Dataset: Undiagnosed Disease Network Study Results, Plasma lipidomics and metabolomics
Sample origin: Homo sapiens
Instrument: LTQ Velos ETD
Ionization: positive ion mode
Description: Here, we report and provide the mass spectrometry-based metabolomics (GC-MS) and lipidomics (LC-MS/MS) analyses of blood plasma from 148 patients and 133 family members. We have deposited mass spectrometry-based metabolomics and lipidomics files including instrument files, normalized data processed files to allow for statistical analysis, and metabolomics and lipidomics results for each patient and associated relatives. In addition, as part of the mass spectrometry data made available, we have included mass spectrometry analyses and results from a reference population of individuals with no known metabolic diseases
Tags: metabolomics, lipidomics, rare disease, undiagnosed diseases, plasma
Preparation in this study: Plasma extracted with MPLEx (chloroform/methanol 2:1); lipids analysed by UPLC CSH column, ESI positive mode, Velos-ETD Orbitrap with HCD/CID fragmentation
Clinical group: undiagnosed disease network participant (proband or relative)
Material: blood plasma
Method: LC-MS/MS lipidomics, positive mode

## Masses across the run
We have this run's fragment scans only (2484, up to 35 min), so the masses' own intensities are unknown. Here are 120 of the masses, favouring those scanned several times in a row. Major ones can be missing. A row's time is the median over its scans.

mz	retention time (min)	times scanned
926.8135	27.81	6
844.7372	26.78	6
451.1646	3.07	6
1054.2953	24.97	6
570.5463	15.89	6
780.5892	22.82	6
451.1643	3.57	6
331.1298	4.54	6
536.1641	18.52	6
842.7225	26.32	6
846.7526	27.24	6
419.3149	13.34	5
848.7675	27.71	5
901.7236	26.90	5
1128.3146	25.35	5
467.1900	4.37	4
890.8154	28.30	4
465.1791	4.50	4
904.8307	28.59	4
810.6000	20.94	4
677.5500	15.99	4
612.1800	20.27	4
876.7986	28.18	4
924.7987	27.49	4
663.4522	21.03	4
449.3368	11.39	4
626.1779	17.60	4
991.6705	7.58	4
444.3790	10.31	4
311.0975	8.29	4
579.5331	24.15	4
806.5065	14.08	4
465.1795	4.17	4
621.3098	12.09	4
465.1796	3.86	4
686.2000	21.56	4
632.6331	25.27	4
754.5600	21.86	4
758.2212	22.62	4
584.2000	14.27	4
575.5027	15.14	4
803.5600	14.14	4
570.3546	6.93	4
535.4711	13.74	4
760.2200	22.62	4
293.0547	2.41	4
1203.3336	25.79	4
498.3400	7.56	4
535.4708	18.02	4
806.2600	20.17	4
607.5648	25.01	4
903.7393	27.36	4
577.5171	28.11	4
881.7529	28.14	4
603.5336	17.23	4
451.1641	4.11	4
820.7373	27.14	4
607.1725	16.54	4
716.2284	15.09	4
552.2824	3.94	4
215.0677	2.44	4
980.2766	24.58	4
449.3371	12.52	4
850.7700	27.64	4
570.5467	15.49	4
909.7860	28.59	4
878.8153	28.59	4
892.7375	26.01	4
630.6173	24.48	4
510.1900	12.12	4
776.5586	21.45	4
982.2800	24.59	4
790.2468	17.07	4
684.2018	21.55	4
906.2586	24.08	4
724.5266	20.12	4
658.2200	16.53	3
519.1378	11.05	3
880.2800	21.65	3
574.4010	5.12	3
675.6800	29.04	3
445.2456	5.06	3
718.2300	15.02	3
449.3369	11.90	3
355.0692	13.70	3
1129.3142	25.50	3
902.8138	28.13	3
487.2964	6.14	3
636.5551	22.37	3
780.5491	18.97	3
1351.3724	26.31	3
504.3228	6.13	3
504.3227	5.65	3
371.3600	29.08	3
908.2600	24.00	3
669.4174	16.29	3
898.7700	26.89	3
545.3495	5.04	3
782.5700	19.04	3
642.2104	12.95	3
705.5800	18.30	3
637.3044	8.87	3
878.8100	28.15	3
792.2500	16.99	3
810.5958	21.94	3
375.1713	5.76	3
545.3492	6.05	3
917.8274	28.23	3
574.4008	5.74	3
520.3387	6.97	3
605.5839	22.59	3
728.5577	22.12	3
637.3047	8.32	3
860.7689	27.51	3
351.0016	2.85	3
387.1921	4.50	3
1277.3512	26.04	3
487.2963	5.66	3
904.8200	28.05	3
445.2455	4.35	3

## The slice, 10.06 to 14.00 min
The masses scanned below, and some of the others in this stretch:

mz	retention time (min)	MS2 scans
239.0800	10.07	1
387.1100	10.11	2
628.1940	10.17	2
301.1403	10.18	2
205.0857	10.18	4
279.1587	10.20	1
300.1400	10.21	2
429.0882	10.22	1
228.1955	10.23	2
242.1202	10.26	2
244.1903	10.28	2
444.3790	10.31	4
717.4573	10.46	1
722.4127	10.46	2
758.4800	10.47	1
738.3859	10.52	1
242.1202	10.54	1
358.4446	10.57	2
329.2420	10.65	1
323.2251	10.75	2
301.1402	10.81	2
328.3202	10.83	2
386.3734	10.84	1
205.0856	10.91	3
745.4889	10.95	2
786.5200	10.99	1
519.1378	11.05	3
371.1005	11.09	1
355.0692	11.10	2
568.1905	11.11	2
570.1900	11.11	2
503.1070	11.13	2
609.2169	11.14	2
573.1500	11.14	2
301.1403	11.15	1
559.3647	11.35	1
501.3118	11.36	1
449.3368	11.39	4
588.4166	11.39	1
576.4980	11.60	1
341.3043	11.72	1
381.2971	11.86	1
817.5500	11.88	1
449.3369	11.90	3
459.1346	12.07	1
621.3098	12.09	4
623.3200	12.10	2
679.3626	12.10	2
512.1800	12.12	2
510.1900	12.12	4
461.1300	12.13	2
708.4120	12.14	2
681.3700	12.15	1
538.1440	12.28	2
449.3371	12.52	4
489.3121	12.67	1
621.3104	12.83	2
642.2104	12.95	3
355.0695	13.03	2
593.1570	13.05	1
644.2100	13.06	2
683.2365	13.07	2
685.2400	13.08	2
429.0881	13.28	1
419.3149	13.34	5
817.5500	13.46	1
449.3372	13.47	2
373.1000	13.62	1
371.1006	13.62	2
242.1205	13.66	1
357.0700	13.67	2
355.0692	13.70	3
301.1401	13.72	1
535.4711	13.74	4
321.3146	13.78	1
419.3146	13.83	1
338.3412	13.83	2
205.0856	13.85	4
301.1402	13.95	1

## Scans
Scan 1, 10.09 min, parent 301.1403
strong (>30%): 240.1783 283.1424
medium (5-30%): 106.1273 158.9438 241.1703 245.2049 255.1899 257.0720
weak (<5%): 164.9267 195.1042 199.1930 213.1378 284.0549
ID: Ion formula probably C16H22NaO4+. This scan alone may not settle the call.

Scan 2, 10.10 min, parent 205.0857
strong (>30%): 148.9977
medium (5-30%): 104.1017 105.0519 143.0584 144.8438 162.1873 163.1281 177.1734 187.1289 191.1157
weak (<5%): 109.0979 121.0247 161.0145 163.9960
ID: Ion formula probably C12H13O3+. This scan alone may not settle the call. Some main peaks are unassigned, so the spectrum may be mixed.

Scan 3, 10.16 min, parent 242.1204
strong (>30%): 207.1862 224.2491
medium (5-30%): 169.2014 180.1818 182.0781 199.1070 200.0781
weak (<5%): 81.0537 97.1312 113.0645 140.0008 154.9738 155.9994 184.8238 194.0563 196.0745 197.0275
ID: Ion formula probably C12H20NO2S+. This scan alone may not settle the call. Some main peaks are unassigned, so the spectrum may be mixed.

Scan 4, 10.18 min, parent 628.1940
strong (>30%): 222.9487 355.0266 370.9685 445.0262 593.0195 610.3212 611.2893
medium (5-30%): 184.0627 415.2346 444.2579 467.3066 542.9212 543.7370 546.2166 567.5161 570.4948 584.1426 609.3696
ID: Likely siloxane background ion. This scan alone may not settle the call. Confidence 0.93.

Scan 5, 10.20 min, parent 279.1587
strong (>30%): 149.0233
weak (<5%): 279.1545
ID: [M+H]+ of C16H22O4; a weak lead is Dibutyl phthalate, CCCCOC(=O)c1ccccc1C(=O)OCCCC or something close to it. Confidence 0.52. Likely class: Benzene and substituted derivatives.
Peak formulas, by exact mass:
149.0233 C8H5O3+

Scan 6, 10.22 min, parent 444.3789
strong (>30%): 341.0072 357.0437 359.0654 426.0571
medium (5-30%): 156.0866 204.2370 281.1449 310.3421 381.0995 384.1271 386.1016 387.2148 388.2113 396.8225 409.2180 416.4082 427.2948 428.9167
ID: Likely siloxane background ion. This scan alone may not settle the call. Confidence 0.93.

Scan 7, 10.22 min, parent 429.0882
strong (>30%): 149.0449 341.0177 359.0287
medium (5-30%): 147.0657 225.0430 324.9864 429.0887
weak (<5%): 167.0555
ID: Likely siloxane background ion. Confidence 0.95.

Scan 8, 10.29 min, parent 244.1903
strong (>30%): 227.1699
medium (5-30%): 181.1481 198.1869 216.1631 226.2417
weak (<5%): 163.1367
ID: Ion formula C13H26NO3+; adduct and structure open. This scan alone may not settle the call. Some main peaks are unassigned, so the spectrum may be mixed.

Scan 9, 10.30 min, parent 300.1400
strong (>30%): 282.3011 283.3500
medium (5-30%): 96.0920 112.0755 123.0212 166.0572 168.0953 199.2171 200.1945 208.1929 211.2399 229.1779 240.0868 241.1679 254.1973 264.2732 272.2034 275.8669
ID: Low-mass fragments fit 112.0755 C6H10NO+. No confident formula. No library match.

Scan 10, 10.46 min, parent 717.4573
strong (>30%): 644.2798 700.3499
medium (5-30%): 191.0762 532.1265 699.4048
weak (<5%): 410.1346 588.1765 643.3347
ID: Ion formula probably C42H61N4O6+. This scan alone may not settle the call. Some main peaks are unassigned, so the spectrum may be mixed.

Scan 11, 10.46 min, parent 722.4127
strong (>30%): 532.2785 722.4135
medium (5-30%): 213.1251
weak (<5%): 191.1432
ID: [M+Na]+ of C42H57N3O6; best candidate, uncertain: Antioxidant TH-1790, Cc1cc(C(C)(C)C)c(O)c(C)c1Cn1c(=O)n(Cc2c(C)cc(C(C)(C)C)c(O)c2C)c(=O)n(Cc2c(C)cc(C(C)(C)C)c(O)c2C)c1=O. Confidence 0.57. Likely class: Benzene and substituted derivatives.
Peak formulas, by exact mass:
213.1251 C13H18NaO+
722.4135 precursor
Ranked candidates for C42H57N3O6 [M+Na]+:
Antioxidant TH-1790, Cc1cc(C(C)(C)C)c(O)c(C)c1Cn1c(=O)n(Cc2c(C)cc(C(C)(C)C)c(O)c2C)c(=O)n(Cc2c(C)cc(C(C)(C)C)c(O)c2C)c1=O, p=57%
CCc1cc(Cn2c(=O)n(Cc3cc(CC)c(O)c(C(C)(C)C)c3)c(=O)n(Cc3cc(CC)c(O)c(C(C)(C)C)c3)c2=O)cc(C(C)(C)C)c1O, p=4%
CC(C)c1cc(Cn2c(=O)n(Cc3cc(C(C)C)c(O)c(C(C)C)c3)c(=O)n(Cc3cc(C(C)C)c(O)c(C(C)C)c3)c2=O)cc(C(C)C)c1O, p=4%
none of these, p=35%

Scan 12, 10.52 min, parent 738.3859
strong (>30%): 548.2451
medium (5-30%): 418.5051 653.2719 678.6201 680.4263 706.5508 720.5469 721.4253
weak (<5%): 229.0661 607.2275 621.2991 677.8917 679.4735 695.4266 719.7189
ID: Elutes with scan 11, and together they fit one molecule, C42H57N3O6, as [M+Na]+ there and [M+K]+ here. [M+K]+ of C42H57N3O6; best candidate, uncertain: Antioxidant TH-1790, Cc1cc(C(C)(C)C)c(O)c(C)c1Cn1c(=O)n(Cc2c(C)cc(C(C)(C)C)c(O)c2C)c(=O)n(Cc2c(C)cc(C(C)(C)C)c(O)c2C)c1=O. This ion alone may not settle the call. Confidence 0.62.
Peak formulas, by exact mass:
548.2451 C33H37KN2O3+•

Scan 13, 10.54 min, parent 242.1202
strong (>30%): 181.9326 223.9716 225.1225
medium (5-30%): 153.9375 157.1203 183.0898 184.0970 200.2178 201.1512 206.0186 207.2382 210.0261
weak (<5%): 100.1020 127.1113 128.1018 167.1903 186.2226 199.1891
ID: Ion formula probably C12H20NO2S+. This scan alone may not settle the call. Some main peaks are unassigned, so the spectrum may be mixed.

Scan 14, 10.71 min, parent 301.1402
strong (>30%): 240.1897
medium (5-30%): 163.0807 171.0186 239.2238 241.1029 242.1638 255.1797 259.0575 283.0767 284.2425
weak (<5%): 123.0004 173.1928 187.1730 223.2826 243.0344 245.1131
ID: Ion formula probably C16H22NaO4+. This scan alone may not settle the call.

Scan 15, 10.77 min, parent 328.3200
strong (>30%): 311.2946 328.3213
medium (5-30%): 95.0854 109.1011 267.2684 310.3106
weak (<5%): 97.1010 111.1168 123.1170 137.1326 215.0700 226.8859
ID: [M+H]+ of C20H41NO2; probably NAE 18:0, CCCCCCCCCCCCCCCCCC(=O)NCCO or a near isomer. Confidence 0.70. Likely class: Organonitrogen compounds.
Peak formulas, by exact mass:
95.0854 C7H11+
97.1010 C7H13+
109.1011 C8H13+
111.1168 C8H15+
123.1170 C9H15+
267.2684 C18H35O+
310.3106 C20H40NO+
311.2946 C20H39O2+
328.3213 precursor

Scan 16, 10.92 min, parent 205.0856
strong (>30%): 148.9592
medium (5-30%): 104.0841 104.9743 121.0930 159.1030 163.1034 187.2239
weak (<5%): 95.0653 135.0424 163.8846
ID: Ion formula probably C12H13O3+. This scan alone may not settle the call. Some main peaks are unassigned, so the spectrum may be mixed.

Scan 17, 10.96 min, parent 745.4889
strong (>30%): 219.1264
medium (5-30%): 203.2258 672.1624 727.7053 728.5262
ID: Ion formula probably C44H65N4O6+. This ion alone may not settle the call.

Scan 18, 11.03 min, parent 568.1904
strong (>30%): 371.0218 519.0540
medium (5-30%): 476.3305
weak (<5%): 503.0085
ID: Likely siloxane background ion. This scan alone may not settle the call. Confidence 0.93.

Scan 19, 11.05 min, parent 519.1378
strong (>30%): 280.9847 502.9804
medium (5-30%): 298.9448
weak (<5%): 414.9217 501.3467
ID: Likely siloxane background ion. This scan alone may not settle the call. Confidence 0.93.

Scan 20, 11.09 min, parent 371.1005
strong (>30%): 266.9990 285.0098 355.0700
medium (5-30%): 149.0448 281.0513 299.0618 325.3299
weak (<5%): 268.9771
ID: Likely siloxane background ion. This scan alone may not settle the call. Confidence 0.93.

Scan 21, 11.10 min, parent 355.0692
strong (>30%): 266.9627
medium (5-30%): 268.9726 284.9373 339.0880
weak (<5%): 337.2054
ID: Likely siloxane background ion. This scan alone may not settle the call. Confidence 0.93.

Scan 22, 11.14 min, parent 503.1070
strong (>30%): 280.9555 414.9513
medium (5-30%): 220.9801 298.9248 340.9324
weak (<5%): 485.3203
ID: Ion formula probably C19H22Cl2N8NaO3+. This scan alone may not settle the call. Confidence 0.70.
Peak formulas, by exact mass:
220.9801 C11H5Cl2N+•

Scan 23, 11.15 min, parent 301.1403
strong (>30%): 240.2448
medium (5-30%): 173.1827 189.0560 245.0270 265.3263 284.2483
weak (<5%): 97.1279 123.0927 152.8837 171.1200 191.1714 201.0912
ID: Ion formula C16H22NaO4+; adduct and structure open. This ion alone may not settle the call.

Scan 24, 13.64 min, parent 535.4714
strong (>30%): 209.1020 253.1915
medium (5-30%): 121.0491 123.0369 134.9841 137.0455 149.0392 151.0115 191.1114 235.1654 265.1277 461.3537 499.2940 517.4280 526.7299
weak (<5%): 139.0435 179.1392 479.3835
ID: Ion formula C34H63O4+; adduct and structure open. This scan alone may not settle the call. Some main peaks are unassigned, so the spectrum may be mixed.

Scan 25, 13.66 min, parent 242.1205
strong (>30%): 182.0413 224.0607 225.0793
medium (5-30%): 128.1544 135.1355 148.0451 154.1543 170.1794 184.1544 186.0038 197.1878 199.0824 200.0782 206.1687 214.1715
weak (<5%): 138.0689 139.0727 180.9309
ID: Ion formula probably C12H20NO2S+. Some main peaks are unassigned, so the spectrum may be mixed.

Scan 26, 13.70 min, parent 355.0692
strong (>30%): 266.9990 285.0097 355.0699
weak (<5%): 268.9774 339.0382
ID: Likely siloxane background ion. Confidence 0.95.

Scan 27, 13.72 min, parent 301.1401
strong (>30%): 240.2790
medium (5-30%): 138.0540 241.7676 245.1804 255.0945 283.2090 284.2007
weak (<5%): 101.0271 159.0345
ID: Ion formula probably C16H22NaO4+. This ion alone may not settle the call.

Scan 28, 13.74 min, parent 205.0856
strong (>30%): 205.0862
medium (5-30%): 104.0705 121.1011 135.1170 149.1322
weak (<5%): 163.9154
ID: Ion formula probably C12H13O3+. This scan alone may not settle the call.

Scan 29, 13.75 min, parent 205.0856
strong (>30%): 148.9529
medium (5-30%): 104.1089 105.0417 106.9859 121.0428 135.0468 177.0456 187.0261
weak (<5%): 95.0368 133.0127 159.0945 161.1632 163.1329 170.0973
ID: Ion formula probably C12H13O3+. This scan alone may not settle the call. Some main peaks are unassigned, so the spectrum may be mixed.

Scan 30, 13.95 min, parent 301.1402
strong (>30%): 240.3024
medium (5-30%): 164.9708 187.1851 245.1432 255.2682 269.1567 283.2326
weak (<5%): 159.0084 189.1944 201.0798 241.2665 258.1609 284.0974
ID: Ion formula probably C16H22NaO4+. This scan alone may not settle the call.

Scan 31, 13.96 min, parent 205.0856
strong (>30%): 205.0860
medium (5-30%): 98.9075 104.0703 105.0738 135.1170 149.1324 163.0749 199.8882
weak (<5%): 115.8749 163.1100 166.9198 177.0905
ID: Ion formula C12H13O3+; adduct and structure open. This scan alone may not settle the call.

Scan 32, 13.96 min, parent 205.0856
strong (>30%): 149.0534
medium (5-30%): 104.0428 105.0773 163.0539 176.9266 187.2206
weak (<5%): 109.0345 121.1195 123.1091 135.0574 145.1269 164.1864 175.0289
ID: Ion formula C12H13O3+; adduct and structure open. This scan alone may not settle the call. Some main peaks are unassigned, so the spectrum may be mixed.

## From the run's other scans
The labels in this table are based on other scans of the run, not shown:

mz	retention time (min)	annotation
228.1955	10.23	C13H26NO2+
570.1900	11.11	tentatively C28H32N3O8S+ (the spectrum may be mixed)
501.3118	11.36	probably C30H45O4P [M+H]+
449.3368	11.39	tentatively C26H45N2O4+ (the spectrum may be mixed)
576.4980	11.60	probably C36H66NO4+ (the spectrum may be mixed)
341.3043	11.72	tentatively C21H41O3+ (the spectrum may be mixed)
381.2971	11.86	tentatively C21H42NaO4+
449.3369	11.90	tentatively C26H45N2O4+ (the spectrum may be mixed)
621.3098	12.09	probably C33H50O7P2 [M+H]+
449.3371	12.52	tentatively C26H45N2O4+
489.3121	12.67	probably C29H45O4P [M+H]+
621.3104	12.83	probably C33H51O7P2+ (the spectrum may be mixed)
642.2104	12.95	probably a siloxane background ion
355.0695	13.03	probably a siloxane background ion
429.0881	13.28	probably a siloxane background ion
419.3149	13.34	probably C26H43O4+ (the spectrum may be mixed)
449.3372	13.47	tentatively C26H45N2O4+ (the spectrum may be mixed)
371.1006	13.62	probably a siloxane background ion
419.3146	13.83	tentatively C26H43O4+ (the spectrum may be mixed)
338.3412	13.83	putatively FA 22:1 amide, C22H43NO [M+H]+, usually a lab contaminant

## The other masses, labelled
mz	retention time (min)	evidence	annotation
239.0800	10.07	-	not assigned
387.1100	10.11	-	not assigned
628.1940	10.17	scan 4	probably a siloxane background ion
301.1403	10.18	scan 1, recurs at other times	tentatively C16H22NaO4+ (perhaps background, or a peak's tail)
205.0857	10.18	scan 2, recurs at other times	tentatively C12H13O3+ (the spectrum may be mixed) (perhaps background, or a peak's tail)
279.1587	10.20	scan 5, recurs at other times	tentatively Dibutyl phthalate or an isomer, C16H22O4 [M+H]+, usually a lab contaminant (perhaps background, or a peak's tail)
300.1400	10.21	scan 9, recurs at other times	not assigned (perhaps background, or a peak's tail)
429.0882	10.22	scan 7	probably a siloxane background ion
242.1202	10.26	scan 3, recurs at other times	tentatively C12H20NO2S+ (the spectrum may be mixed) (perhaps background, or a peak's tail)
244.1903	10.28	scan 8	probably C13H26NO3+ (the spectrum may be mixed)
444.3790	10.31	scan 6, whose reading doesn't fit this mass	not assigned
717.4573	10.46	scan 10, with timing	probably [M+NH4]+ of the molecule that gives 722.4127 (tentatively Antioxidant TH-1790), usually a lab contaminant
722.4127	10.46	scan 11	tentatively Antioxidant TH-1790, C42H57N3O6 [M+Na]+, usually a lab contaminant
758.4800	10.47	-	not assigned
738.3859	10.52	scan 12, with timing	probably [M+K]+ of the molecule that gives 722.4127 (tentatively Antioxidant TH-1790), usually a lab contaminant
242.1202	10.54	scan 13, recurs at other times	tentatively C12H20NO2S+ (the spectrum may be mixed) (perhaps background, or a peak's tail)
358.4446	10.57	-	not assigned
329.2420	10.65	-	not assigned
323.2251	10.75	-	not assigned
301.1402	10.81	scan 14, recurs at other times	tentatively C16H22NaO4+ (perhaps background, or a peak's tail)
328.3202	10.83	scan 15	likely NAE 18:0 or an isomer, C20H41NO2 [M+H]+
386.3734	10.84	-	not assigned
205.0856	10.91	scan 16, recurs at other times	tentatively C12H13O3+ (the spectrum may be mixed) (perhaps background, or a peak's tail)
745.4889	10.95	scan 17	tentatively C44H65N4O6+
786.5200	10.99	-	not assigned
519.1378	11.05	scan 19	probably a siloxane background ion
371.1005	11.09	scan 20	probably a siloxane background ion
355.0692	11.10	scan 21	probably a siloxane background ion
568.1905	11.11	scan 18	probably a siloxane background ion
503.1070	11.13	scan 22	tentatively C19H22Cl2N8NaO3+
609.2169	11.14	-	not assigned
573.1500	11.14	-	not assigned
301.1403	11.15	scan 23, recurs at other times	probably C16H22NaO4+ (perhaps background, or a peak's tail)
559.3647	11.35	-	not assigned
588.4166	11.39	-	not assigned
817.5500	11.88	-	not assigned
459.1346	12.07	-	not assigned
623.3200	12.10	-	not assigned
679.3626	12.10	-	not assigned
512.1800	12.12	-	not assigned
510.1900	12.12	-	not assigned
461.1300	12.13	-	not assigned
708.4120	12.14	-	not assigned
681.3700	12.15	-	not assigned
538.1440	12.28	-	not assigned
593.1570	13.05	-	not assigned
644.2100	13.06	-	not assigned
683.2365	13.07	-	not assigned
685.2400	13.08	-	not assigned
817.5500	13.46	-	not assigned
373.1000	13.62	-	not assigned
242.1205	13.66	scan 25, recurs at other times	tentatively C12H20NO2S+ (the spectrum may be mixed) (perhaps background, or a peak's tail)
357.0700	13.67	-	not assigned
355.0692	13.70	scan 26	probably a siloxane background ion
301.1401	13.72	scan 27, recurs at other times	tentatively C16H22NaO4+ (perhaps background, or a peak's tail)
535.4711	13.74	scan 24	probably C34H63O4+ (the spectrum may be mixed)
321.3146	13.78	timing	probably [M+H-NH3]+ of the molecule that gives 338.3412 (putatively FA 22:1 amide), usually a lab contaminant
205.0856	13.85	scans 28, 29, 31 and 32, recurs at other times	tentatively C12H13O3+ (perhaps background, or a peak's tail)
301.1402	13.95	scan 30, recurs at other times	tentatively C16H22NaO4+ (perhaps background, or a peak's tail)

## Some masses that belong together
- At 10.46 min, 3 masses probably come from one molecule, tentatively Antioxidant TH-1790 (C42H57N3O6), usually a lab contaminant: 722.4127 [M+Na]+, 717.4573 [M+NH4]+ and 738.3859 [M+K]+.
- At 13.83 min, 2 masses probably come from one molecule, putatively FA 22:1 amide (C22H43NO), usually a lab contaminant: 338.3412 [M+H]+ and 321.3146 [M+H-NH3]+.